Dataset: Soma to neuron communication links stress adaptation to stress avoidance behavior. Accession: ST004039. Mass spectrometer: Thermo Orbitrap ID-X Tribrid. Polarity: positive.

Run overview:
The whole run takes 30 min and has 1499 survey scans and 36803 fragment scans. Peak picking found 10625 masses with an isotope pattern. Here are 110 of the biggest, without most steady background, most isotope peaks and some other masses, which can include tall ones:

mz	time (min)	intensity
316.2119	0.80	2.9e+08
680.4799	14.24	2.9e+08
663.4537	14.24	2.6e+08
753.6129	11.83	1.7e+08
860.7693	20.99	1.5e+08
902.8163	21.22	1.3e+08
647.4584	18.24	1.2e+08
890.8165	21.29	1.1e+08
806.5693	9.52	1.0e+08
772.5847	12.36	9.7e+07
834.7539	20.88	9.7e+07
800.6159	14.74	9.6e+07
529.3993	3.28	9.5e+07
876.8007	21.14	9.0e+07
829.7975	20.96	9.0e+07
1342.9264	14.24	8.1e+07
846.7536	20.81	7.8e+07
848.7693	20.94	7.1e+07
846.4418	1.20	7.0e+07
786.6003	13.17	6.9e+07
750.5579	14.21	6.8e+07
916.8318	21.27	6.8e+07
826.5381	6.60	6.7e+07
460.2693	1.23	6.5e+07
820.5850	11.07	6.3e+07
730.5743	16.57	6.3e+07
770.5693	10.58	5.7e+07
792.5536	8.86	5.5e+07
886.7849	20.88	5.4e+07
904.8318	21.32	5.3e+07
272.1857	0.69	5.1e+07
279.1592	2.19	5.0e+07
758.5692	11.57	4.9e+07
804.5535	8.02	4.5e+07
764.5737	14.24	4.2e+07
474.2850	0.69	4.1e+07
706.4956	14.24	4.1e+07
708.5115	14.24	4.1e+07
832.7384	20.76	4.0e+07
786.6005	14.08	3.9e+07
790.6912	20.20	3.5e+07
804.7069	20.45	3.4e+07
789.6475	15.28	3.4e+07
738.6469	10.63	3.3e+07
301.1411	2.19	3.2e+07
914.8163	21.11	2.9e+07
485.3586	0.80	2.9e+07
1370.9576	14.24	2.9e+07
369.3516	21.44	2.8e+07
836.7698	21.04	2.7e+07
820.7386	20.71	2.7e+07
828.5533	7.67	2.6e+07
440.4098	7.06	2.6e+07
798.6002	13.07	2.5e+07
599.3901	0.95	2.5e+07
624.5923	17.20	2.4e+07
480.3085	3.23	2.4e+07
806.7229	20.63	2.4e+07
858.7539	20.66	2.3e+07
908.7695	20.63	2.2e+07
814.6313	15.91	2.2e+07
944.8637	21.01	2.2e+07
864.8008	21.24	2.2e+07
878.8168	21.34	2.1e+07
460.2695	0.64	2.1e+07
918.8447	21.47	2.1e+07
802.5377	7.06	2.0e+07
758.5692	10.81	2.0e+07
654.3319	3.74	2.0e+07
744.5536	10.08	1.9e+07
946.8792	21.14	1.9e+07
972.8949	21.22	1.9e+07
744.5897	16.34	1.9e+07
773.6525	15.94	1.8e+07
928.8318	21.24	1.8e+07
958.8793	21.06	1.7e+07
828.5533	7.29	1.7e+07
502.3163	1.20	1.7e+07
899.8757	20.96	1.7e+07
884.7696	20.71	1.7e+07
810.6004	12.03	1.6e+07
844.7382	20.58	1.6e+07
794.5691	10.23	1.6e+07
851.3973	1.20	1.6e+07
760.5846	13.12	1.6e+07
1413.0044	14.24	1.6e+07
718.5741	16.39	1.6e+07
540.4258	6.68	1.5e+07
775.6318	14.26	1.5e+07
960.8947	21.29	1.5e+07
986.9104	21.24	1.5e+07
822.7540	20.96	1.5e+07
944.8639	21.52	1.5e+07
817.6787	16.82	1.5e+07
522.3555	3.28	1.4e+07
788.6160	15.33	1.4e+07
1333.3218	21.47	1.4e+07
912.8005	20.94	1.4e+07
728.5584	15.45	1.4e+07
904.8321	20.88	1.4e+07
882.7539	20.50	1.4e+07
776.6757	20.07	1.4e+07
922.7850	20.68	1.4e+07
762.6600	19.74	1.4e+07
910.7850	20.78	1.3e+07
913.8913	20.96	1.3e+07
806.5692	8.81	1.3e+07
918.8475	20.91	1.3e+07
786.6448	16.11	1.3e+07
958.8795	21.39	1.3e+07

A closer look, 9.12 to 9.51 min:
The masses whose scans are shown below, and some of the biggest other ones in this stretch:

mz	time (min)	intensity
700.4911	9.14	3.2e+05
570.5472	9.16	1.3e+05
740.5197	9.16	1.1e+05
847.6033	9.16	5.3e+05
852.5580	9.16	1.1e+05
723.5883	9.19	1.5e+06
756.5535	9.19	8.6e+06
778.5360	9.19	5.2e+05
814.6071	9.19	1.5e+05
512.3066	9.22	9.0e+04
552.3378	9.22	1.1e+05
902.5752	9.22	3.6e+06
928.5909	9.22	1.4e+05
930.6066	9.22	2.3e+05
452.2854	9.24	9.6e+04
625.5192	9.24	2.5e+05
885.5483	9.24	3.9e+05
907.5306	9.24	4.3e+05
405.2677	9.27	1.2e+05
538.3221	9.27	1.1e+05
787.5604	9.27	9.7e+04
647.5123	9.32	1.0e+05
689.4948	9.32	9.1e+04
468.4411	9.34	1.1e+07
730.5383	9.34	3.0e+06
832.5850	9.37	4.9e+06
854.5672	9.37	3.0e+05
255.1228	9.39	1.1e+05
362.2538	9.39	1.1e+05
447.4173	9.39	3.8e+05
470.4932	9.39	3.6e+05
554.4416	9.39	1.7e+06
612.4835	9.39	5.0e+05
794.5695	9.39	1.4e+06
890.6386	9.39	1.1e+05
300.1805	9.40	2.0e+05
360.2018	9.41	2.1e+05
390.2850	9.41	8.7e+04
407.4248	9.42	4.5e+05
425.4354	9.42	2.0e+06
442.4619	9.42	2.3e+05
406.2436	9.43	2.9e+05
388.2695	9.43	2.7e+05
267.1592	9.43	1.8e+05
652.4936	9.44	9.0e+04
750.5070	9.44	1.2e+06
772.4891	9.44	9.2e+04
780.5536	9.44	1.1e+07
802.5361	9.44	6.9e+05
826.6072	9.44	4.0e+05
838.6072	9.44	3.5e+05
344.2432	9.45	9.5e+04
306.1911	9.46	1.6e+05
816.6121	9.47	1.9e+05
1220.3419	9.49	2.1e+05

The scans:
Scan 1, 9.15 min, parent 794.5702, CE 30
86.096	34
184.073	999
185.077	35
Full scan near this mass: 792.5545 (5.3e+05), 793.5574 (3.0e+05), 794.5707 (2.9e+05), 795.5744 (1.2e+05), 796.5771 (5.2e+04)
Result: Ion formula C45H81NO8P+; adduct and structure open. Estimated probability 1.00. Likely class: Glycerophospholipids.
Peaks: 184.073 C5H15NO4P+

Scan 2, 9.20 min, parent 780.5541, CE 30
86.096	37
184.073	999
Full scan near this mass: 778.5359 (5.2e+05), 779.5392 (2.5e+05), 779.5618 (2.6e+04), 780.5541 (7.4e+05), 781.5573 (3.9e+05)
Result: PC 36:5, C44H78NO8P, [M+H]+; phosphatidylcholine by its class-specific fragments. Only the total of carbons and double bonds is known.
Peaks: 184.073 C5H15NO4P+

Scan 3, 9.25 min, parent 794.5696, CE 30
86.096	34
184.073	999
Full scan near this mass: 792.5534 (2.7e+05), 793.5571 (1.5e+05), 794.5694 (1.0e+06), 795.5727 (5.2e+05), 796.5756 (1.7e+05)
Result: C45H81NO8P+; most likely C45H80NO8P as [M+H]+. No structure assigned. Estimated probability 1.00.
Peaks: 184.073 C5H15NO4P+

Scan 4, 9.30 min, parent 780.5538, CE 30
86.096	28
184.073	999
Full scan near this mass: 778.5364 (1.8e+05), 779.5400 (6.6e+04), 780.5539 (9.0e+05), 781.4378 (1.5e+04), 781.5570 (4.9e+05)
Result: C44H79NO8P+; most likely C44H78NO8P as [M+H]+. No structure assigned. Estimated probability 1.00. Likely class: Glycerophospholipids.
Peaks: 184.073 C5H15NO4P+

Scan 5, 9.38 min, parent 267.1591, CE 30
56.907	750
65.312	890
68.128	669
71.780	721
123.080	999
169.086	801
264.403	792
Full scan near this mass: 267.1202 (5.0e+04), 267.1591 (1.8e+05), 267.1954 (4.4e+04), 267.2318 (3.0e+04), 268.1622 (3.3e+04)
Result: Ion formula C15H23O4+; adduct and structure open. Much of the strong signal is not assigned to this ion.

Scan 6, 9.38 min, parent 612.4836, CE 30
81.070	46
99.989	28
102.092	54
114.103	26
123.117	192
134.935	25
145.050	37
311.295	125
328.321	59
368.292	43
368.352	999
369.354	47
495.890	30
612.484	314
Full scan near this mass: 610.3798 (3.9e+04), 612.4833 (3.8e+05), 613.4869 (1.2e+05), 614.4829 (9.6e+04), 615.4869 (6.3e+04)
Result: Ion formula probably C35H66NO7+. Estimated probability 0.62.
Peaks: 81.070 C6H9+; 102.092 C5H12NO+; 123.117 C9H15+; 311.295 C20H39O2+; 328.321 C20H42NO2+; 368.352 C23H46NO2+; 612.484 precursor
Candidates for C35H65NO7 [M+H]+, with the chance of each: CCCCCCCCCCCCCCCCCC(=O)OCCN1C(C)(C)CC(OC(=O)CCC(=O)OCCO)CC1(C)C (in silico) (0.20); none of these (0.80)

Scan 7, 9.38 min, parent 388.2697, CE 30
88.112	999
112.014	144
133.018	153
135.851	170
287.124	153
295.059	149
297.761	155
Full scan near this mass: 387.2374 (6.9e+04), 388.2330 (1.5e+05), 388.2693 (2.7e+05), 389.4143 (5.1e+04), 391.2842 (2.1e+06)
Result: Ion formula C20H38NO6+; adduct and structure open. Another ion of the same compound would help confirm this. Estimated probability 0.90.
Peaks: 88.112 C5H14N+

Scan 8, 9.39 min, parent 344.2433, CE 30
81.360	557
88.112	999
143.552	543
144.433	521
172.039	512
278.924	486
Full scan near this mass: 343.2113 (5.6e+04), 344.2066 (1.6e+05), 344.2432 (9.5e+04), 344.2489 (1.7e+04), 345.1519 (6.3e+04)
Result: Ion formula probably C18H34NO5+. This scan alone may not settle the call. Much of the strong signal is not assigned to this ion. The spectrum may be mixed.

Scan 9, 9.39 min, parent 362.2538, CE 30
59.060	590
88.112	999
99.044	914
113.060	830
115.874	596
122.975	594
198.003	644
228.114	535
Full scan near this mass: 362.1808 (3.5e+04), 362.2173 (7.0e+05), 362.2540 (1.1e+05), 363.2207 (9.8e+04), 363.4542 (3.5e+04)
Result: Ion formula C18H36NO6+; adduct and structure open. This scan alone may not settle the call. The spectrum may be mixed.

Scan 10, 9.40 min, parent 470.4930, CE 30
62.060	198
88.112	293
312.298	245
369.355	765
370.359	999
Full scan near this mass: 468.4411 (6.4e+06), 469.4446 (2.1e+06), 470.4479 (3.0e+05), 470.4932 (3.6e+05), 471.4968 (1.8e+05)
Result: Fragments with one fitting formula: 88.112 C5H14N+, 62.060 C2H8NO+. The spectrum may be mixed.

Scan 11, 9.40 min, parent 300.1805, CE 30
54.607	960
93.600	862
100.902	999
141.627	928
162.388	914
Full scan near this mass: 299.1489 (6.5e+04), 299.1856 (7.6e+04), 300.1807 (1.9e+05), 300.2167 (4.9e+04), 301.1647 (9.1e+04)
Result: Ion formula probably C15H26NO5+. Another ion of the same compound would help confirm this. Much of the strong signal is not assigned to this ion.

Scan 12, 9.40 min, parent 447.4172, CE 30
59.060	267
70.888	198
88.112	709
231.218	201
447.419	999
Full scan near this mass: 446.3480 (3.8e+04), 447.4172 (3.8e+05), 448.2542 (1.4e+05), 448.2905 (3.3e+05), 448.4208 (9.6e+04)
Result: Ion formula C28H56NaO2+; adduct and structure open. Another ion of the same compound would help confirm this. Much of the strong signal is not assigned to this ion.

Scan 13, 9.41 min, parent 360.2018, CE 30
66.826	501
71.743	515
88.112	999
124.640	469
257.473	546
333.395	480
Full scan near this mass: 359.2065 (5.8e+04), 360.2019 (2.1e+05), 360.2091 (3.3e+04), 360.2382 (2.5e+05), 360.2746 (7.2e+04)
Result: Ion formula probably C17H30NO7+. This scan alone may not settle the call. Much of the strong signal is not assigned to this ion. The spectrum may be mixed.

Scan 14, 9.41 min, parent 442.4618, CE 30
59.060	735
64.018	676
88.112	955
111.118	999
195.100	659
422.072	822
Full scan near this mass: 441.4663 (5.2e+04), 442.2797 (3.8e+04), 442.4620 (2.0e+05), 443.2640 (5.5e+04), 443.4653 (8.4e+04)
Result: Elutes with scan 12, and together they fit one molecule, C28H56O2, as [M+Na]+ there and [M+NH4]+ here. The ion is then C28H60NO2+.

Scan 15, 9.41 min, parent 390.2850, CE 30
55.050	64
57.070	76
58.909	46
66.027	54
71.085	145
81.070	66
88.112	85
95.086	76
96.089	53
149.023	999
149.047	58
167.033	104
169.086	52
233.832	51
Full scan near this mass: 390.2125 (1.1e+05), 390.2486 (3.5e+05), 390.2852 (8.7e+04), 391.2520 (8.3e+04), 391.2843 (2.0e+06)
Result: Ion formula probably C20H40NO6+. Another ion of the same compound would help confirm this. Estimated probability 0.85. The spectrum may be mixed.
Peaks: 57.070 C4H9+; 71.085 C5H11+; 81.070 C6H9+; 88.112 C5H14N+; 95.086 C7H11+; 149.023 C8H5O3+; 167.033 C8H7O4+; 169.086 C9H13O3+

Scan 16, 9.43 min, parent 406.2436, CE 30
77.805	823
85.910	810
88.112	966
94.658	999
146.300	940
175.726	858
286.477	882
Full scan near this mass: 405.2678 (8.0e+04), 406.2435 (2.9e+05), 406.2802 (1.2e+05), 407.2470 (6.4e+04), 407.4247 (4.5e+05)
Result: Ion formula probably C19H36NO8+. This scan alone may not settle the call. Much of the strong signal is not assigned to this ion.

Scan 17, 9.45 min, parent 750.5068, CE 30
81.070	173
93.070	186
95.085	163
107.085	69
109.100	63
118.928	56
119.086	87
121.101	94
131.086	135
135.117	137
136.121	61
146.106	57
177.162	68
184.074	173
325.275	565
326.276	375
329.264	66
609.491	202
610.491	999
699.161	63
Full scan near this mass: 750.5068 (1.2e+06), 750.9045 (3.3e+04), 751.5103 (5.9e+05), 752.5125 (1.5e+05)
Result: Ion formula C42H73NO8P+; adduct and structure open.

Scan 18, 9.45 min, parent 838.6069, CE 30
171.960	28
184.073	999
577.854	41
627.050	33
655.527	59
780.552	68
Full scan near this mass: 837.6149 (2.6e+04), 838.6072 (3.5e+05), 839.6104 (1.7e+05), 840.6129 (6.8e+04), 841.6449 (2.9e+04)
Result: Ion formula probably C46H85N3O8P+. Another ion of the same compound would help confirm this. Estimated probability 0.60.
Peaks: 184.073 C5H15NO4P+; 780.552 C44H79NO8P+ (C2H6N2 lost)

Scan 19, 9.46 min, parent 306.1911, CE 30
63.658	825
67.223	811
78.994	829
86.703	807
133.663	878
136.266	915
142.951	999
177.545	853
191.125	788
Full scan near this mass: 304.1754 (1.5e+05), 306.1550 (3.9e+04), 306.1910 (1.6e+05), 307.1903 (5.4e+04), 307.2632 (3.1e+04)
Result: Ion formula probably C14H28NO6+. This scan alone may not settle the call. Much of the strong signal is not assigned to this ion.

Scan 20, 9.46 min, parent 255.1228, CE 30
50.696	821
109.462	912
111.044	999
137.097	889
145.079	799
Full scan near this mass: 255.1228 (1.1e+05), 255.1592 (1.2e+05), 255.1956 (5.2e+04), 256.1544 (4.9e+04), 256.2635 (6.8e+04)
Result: Ion formula C13H19O5+; adduct and structure open. Another ion of the same compound would help confirm this. Much of the strong signal is not assigned to this ion. The spectrum may be mixed.

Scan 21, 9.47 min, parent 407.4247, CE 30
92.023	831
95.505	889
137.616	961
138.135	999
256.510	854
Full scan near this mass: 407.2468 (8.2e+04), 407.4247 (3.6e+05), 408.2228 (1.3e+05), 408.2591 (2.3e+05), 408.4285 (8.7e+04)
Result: Ion formula C28H55O+; adduct and structure open. This scan alone may not settle the call. Much of the strong signal is not assigned to this ion.

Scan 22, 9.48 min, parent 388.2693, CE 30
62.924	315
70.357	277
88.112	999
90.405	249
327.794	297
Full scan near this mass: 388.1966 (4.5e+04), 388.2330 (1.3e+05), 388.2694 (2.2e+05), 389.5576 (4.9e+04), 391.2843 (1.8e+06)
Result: Ion formula probably C20H38NO6+. Another ion of the same compound would help confirm this. Much of the strong signal is not assigned to this ion.

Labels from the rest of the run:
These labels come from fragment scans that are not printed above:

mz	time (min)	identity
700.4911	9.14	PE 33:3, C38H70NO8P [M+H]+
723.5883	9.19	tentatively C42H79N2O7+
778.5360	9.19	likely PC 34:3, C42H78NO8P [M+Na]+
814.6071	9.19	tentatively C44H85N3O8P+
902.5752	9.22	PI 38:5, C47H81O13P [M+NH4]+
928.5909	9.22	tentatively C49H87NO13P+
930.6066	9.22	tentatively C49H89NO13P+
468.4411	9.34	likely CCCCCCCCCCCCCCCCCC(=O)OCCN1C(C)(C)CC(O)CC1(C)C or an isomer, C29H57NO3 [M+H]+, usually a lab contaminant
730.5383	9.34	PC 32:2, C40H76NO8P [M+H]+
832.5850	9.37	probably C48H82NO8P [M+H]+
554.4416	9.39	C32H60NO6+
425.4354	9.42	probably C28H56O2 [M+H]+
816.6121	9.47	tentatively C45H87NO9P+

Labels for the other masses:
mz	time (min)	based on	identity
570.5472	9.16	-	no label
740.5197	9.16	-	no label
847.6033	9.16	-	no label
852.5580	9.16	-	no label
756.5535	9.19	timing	probably [M+H]+ of the molecule that gives 778.5360 (likely PC 34:3)
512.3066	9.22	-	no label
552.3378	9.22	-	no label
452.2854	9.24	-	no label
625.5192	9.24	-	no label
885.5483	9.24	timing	probably [M+H]+ of the molecule that gives 902.5752 (PI 38:5)
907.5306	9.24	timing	probably [M+Na]+ of the molecule that gives 902.5752 (PI 38:5)
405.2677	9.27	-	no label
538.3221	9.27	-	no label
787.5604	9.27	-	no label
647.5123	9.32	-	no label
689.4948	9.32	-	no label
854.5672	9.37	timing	probably [M+Na]+ of the molecule that gives 832.5850 (C48H82NO8P)
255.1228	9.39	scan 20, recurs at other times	probably C13H19O5+ (the spectrum may be mixed) (perhaps background, or a peak's tail)
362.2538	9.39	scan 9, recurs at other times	probably C18H36NO6+ (the spectrum may be mixed) (perhaps background, or a peak's tail)
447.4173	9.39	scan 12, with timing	probably [M+Na]+ of the molecule that gives 425.4354 (C28H56O2)
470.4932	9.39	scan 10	no label
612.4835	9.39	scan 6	tentatively C35H66NO7+
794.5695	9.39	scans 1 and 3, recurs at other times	probably C45H80NO8P [M+H]+ (perhaps background, or a peak's tail)
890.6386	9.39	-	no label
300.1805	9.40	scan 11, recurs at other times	tentatively C15H26NO5+ (the spectrum may be mixed) (perhaps background, or a peak's tail)
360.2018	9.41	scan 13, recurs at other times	tentatively C17H30NO7+ (the spectrum may be mixed) (perhaps background, or a peak's tail)
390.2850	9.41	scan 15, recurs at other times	tentatively C20H40NO6+ (the spectrum may be mixed) (perhaps background, or a peak's tail)
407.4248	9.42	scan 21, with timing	probably [M+H-H2O]+ of the molecule that gives 425.4354 (C28H56O2)
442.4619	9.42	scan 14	tentatively C28H60NO2+ (the spectrum may be mixed)
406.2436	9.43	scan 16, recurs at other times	tentatively C19H36NO8+ (the spectrum may be mixed) (perhaps background, or a peak's tail)
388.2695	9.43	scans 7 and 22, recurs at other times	probably C20H38NO6+ (perhaps background, or a peak's tail)
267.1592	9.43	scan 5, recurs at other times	probably C15H23O4+ (the spectrum may be mixed) (perhaps background, or a peak's tail)
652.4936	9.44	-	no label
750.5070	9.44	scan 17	probably C42H73NO8P+
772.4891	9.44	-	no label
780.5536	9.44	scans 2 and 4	PC 36:5, C44H78NO8P [M+H]+
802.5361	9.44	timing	probably [M+Na]+ of the molecule that gives 780.5536 (PC 36:5)
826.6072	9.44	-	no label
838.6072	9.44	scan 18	tentatively C46H85N3O8P+
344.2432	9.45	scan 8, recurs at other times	tentatively C18H34NO5+ (the spectrum may be mixed) (perhaps background, or a peak's tail)
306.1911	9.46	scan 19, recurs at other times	tentatively C14H28NO6+ (the spectrum may be mixed) (perhaps background, or a peak's tail)
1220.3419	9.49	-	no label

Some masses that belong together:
- At 9.19 min, 2 masses probably come from one molecule, likely PC 34:3 (C42H78NO8P): 778.5360 [M+Na]+ and 756.5535 [M+H]+.
- At 9.22 min, 3 masses probably come from one molecule, PI 38:5 (C47H81O13P): 902.5752 [M+NH4]+, 885.5483 [M+H]+ and 907.5306 [M+Na]+.
- At 9.37 min, 2 masses probably come from one molecule, C48H82NO8P: 832.5850 [M+H]+ and 854.5672 [M+Na]+.
- At 9.42 min, 3 masses probably come from one molecule, C28H56O2: 425.4354 [M+H]+, 447.4173 [M+Na]+ and 407.4248 [M+H-H2O]+.
- At 9.44 min, 2 masses probably come from one molecule, PC 36:5 (C44H78NO8P): 780.5536 [M+H]+ and 802.5361 [M+Na]+.